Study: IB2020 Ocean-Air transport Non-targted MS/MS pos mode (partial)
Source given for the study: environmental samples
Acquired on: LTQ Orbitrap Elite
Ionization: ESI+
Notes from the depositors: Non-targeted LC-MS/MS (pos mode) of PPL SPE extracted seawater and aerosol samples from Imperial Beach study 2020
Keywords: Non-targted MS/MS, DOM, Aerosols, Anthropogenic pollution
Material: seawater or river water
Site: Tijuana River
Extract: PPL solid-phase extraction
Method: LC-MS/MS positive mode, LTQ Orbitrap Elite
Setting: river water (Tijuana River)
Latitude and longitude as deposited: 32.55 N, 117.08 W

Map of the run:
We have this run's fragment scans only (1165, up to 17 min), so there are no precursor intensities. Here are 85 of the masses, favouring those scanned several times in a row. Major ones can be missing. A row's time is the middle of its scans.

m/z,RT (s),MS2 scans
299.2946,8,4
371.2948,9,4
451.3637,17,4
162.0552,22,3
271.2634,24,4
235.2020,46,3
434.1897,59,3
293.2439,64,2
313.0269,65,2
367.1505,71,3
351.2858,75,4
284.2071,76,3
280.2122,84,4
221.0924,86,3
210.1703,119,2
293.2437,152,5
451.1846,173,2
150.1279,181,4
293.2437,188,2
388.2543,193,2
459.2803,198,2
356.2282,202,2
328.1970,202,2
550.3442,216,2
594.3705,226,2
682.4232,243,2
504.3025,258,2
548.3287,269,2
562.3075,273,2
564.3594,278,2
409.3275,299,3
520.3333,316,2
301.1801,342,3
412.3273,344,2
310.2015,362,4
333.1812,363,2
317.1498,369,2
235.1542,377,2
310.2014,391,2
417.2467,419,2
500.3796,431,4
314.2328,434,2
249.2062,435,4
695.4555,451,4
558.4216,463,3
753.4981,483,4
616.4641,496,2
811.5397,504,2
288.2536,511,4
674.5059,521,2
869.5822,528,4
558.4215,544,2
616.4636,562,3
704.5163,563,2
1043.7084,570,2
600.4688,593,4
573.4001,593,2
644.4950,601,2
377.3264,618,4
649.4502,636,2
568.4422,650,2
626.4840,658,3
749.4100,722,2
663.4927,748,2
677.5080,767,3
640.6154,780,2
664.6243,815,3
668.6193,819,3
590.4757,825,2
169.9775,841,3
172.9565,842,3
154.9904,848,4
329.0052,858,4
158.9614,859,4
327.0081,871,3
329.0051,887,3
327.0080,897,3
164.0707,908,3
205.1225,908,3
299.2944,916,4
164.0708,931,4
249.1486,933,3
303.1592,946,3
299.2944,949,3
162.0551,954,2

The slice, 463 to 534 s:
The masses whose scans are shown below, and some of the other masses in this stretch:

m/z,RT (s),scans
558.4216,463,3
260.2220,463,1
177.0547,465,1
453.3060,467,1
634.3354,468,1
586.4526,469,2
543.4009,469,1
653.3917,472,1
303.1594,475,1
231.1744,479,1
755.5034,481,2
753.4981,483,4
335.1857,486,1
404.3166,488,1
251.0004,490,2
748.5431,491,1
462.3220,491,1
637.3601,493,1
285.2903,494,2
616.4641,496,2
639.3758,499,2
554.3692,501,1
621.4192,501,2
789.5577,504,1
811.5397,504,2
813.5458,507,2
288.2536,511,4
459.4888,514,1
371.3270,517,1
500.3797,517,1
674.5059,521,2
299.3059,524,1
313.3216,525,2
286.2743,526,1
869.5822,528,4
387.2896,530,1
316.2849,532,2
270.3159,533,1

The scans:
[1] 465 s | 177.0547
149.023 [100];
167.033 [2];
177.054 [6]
Tentatively Monoethyl phthalate, CCOC(=O)c1ccccc1C(=O)O (C10H10O4, [M+H-H2O]+). Confidence 0.63.
Ranked candidates for C10H10O4 [M+H-H2O]+: Monoethyl phthalate, CCOC(=O)c1ccccc1C(=O)O, p=63% | other, p=37%
Fragment ions: m/z 149.023 C8H5O3+ loss of C2H4 | m/z 177.054 precursor

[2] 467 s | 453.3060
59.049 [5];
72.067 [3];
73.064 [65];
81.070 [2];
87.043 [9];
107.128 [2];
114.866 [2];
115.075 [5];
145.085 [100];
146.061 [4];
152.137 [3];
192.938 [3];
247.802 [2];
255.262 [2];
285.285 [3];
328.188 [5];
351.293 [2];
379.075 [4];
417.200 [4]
Ranked ion formulas (unconfirmed): C22H45O9+ 0.59. Top candidate: [M+H]+ of C22H44O9. Assuming C22H45O9+: assigned product ions: 145.085 C7H13O3+, 115.075 C6H11O2+, 87.043 C4H7O2+, 73.064 C4H9O+, 59.049 C3H7O+.

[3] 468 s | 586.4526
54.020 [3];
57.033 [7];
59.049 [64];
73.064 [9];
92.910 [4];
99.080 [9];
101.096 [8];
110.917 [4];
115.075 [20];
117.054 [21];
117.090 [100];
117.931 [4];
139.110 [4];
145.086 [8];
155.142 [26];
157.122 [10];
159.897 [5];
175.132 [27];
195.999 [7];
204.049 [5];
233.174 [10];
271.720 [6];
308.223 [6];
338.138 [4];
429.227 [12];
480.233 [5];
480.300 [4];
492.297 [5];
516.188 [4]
Ion C29H64NO10+, likely [M+NH4]+ of C29H60O10; structure open. A better scan would help confirm this. Confidence 0.88.
Ranked candidates for C29H60O10 [M+NH4]+: CCOC(C)COC(C)COC(C)COC(C)COC(C)COC(C)COC(C)COC(C)COC(C)CO, p=6% | CCOCC(C)OCC(C)OCC(C)OCC(C)OCC(C)OCC(C)OCC(C)OCC(C)OCC(C)O, p=4% | other, p=90%
Fragment ions: m/z 57.033 C3H5O+ | m/z 59.049 C3H7O+ | m/z 73.064 C4H9O+ | m/z 99.080 C6H11O+ | m/z 101.096 C6H13O+ | m/z 115.075 C6H11O2+ | m/z 117.054 C5H9O3+ | m/z 117.090 C6H13O2+ | m/z 139.110 C9H15O+ | m/z 145.086 C7H13O3+ | m/z 155.142 C10H19O+ | m/z 157.122 C9H17O2+ | m/z 175.132 C9H19O3+ | m/z 204.049 C7H10NO6+ | m/z 233.174 C12H25O4+

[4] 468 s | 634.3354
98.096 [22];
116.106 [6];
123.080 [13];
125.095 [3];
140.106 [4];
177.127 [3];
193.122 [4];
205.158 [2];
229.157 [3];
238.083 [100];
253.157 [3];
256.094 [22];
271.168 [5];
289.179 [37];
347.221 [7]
Ranked ion formulas (unconfirmed): C30H53NO11P+ 0.50; C35H49NNaO8+ 0.29. Assuming C30H53NO11P+: peaks explained: 347.221 C21H31O4+, 289.179 C18H25O3+, 271.168 C18H23O2+, 256.094 C8H19NO6P+, 238.083 C8H17NO5P+, 193.122 C12H17O2+, 123.080 C8H11O+, 116.106 C6H14NO+, 98.096 C6H12N+.

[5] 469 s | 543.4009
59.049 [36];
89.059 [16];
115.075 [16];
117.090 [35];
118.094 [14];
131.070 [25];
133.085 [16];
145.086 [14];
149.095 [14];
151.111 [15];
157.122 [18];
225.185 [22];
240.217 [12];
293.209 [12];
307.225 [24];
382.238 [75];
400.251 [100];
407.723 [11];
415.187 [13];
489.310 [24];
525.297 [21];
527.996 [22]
Ion formula probably C27H57O10+. What was isolated is the M+2 isotope of that ion.

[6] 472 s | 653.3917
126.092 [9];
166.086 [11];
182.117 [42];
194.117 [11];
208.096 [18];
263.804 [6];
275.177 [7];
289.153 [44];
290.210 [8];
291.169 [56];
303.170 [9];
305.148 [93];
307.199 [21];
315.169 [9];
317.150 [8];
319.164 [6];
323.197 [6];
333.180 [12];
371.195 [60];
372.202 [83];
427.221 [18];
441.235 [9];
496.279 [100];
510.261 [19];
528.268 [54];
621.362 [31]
Ranked ion formulas (unconfirmed): C36H53N4O7+ 0.09. Neutral losses: CH4O to 621.362.

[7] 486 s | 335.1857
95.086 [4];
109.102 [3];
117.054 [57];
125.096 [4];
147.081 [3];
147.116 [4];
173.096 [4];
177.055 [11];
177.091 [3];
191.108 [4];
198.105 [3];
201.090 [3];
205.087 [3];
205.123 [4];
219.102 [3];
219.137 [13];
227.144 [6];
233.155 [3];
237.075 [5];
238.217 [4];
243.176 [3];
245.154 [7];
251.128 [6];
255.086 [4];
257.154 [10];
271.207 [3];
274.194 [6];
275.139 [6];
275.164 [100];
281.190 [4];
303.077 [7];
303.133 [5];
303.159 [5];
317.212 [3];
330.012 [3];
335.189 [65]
Ion formula probably C19H27O5+. Confidence 0.65.
Fragment ions: m/z 117.054 C5H9O3+ | m/z 125.096 C8H13O+ | m/z 219.137 C14H19O2+ | m/z 237.075 C12H13O5+ loss of C7H14 | m/z 275.164 C17H23O3+ loss of C2H4O2

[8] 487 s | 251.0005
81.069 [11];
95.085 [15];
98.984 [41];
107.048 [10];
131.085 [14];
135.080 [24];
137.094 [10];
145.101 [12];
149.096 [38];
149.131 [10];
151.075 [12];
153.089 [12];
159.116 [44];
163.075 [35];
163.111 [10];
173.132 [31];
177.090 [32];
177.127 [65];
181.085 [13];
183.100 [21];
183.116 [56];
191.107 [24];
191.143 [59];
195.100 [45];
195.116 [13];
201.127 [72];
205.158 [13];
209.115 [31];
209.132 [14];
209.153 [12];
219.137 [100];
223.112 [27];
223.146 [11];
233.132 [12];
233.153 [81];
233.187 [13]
Ion formula probably C6H14Cl2O4P+. A better scan would help confirm this.

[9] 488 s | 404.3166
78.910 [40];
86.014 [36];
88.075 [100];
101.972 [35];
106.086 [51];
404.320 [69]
Ion formula probably C25H42NO3+. Confidence 0.79.
Fragment ions: m/z 88.075 C4H10NO+ | m/z 106.086 C4H12NO2+

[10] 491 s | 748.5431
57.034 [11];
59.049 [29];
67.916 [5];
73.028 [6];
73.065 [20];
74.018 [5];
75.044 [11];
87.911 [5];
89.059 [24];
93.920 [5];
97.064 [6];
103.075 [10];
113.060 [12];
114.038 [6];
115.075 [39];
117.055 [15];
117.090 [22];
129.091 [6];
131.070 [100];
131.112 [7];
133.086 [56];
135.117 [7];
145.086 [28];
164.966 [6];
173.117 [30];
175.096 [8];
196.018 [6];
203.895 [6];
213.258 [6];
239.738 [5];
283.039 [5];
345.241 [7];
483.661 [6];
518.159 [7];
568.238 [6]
Ion C36H78NO14+, likely [M+NH4]+ of C36H74O14; structure open. A better scan would help confirm this. Confidence 0.74.
Fragment ions: m/z 57.034 C3H5O+ | m/z 59.049 C3H7O+ | m/z 73.028 C3H5O2+ | m/z 73.065 C4H9O+ | m/z 75.044 C3H7O2+ | m/z 89.059 C4H9O2+ | m/z 97.064 C6H9O+ | m/z 103.075 C5H11O2+ | m/z 113.060 C6H9O2+ | m/z 115.075 C6H11O2+ | m/z 117.055 C5H9O3+ | m/z 117.090 C6H13O2+ | m/z 129.091 C7H13O2+ | m/z 131.070 C6H11O3+ | m/z 133.086 C6H13O3+ | m/z 135.117 C10H15+ | m/z 145.086 C7H13O3+ | m/z 173.117 C9H17O3+ | m/z 175.096 C8H15O4+ | m/z 345.241 C22H33O3+

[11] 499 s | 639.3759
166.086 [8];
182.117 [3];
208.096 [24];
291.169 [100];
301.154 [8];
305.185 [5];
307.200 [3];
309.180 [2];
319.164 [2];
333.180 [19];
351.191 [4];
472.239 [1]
Ranked ion formulas (unconfirmed): C35H51N4O7+ 0.25. Fragments with one fitting formula: 166.086 C9H12NO2+.

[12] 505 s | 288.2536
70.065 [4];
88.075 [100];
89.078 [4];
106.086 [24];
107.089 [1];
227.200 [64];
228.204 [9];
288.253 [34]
[M+H]+ of C16H33NO3; a weak lead is Lauryl diethanolamide, CCCCCCCCCCCC(=O)N(CCO)CCO or something close to it. Confidence 0.61. Likely class: Fatty Acyls.
Fragment ions: m/z 70.065 C4H8N+ | m/z 88.075 C4H10NO+ | m/z 106.086 C4H12NO2+ | m/z 227.200 C14H27O2+ loss of C2H7NO | m/z 288.253 precursor

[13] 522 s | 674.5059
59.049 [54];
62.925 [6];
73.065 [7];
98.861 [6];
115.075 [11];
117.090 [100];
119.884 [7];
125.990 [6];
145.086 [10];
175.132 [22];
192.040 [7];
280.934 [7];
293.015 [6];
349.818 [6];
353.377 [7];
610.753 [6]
Likely PPG (11), CC(O)COC(C)COC(C)COC(C)COC(C)COC(C)COC(C)COC(C)COC(C)COC(C)COC(C)CO (C33H68O12, [M+NH4]+). Confidence 0.87.
Ranked candidates for C33H68O12 [M+NH4]+: PPG (11), CC(O)COC(C)COC(C)COC(C)COC(C)COC(C)COC(C)COC(C)COC(C)COC(C)COC(C)CO, p=87% | other, p=13%
Fragment ions: m/z 59.049 C3H7O+ | m/z 73.065 C4H9O+ | m/z 115.075 C6H11O2+ | m/z 117.090 C6H13O2+ | m/z 145.086 C7H13O3+ | m/z 175.132 C9H19O3+ | m/z 353.377 C24H49O+

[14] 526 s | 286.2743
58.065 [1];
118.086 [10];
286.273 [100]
Ion C17H36NO2+, likely [M]+ of C17H36NO2; structure open. Confidence 0.83.
Ranked candidates for C17H36NO2 [M]+: (2-dodecoxy-2-oxoethyl)-trimethylazanium, CCCCCCCCCCCCOC(=O)C[N+](C)(C)C, p=29% | dodecyl-(2-methoxy-2-oxoethyl)-dimethylazanium, CCCCCCCCCCCC[N+](C)(C)CC(=O)OC, p=5% | other, p=66%
Fragment ions: m/z 58.065 C3H8N+ | m/z 118.086 C5H12NO2+ | m/z 286.273 precursor

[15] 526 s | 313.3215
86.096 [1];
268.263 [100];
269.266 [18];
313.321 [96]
[M+H]+ of C19H40N2O; probably N-[3-(dimethylamino)propyl]tetradecanamide, CCCCCCCCCCCCCC(=O)NCCCN(C)C or a near isomer. Confidence 0.81.
Fragment ions: m/z 268.263 C17H34NO+ loss of C2H7N | m/z 313.321 precursor

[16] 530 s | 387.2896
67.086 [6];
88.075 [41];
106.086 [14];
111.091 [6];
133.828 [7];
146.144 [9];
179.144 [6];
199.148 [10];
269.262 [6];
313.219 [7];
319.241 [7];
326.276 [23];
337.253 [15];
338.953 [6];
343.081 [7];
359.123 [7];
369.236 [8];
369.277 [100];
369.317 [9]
[M+H-2H2O]+ of C25H42O5; probably Cholic Acid, Methyl Ester, COC(=O)CCC(C)C1CCC2C3C(O)CC4CC(O)CCC4(C)C3CC(O)C12C or a near isomer. A better scan would help confirm this. Confidence 0.78.
Ranked candidates for C25H42O5 [M+H-2H2O]+: Cholic Acid, Methyl Ester, COC(=O)CCC(C)C1CCC2C3C(O)CC4CC(O)CCC4(C)C3CC(O)C12C, p=33% | other, p=67%
Fragment ions: m/z 199.148 C15H19+ | m/z 319.241 C24H31+ | m/z 369.277 C25H37O2+ loss of H2O

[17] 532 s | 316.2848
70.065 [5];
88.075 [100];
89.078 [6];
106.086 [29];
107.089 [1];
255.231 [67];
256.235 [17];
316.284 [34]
Ion C18H38NO3+, likely [M+H]+ of C18H37NO3; structure open. Confidence 0.97. Likely class: Fatty Acyls.
Fragment ions: m/z 70.065 C4H8N+ | m/z 88.075 C4H10NO+ | m/z 106.086 C4H12NO2+ | m/z 255.231 C16H31O2+ loss of C2H7NO | m/z 316.284 precursor

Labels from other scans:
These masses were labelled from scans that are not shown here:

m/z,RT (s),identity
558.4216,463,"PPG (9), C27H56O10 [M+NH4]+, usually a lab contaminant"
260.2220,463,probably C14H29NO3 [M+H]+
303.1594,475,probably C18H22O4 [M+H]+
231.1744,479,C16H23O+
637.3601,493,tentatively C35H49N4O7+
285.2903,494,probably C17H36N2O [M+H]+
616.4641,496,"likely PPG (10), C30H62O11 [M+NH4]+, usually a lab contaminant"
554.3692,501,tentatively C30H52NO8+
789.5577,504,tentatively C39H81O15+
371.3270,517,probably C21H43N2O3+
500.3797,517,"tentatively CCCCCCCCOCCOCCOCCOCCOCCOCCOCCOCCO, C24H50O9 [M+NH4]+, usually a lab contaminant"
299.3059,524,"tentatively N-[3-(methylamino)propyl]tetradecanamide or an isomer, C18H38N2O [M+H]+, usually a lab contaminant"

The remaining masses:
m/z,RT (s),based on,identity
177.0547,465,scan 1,"tentatively Monoethyl phthalate, C10H10O4 [M+H-H2O]+, usually a lab contaminant"
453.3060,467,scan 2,unknown
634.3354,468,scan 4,unknown
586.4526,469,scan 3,probably C29H60O10 [M+NH4]+
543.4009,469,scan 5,perhaps an isotope peak of C27H57O10+
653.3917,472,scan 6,unknown
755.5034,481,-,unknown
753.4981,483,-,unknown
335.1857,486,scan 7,tentatively C19H27O5+
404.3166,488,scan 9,tentatively C25H42NO3+
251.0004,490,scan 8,tentatively C6H14Cl2O4P+
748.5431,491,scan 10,probably C36H74O14 [M+NH4]+
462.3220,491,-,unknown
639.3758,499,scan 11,unknown
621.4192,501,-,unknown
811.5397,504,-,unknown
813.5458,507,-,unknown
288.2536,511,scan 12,"tentatively Lauryl diethanolamide or an isomer, C16H33NO3 [M+H]+, usually a lab contaminant"
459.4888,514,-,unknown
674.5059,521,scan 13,"likely PPG (11), C33H68O12 [M+NH4]+, usually a lab contaminant"
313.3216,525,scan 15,"likely N-[3-(dimethylamino)propyl]tetradecanamide or an isomer, C19H40N2O [M+H]+, usually a lab contaminant"
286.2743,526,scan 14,probably C17H36NO2 [M]+
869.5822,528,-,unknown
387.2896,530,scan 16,"likely Cholic Acid, Methyl Ester or an isomer, C25H42O5 [M+H-2H2O]+"
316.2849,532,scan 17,probably C18H37NO3 [M+H]+
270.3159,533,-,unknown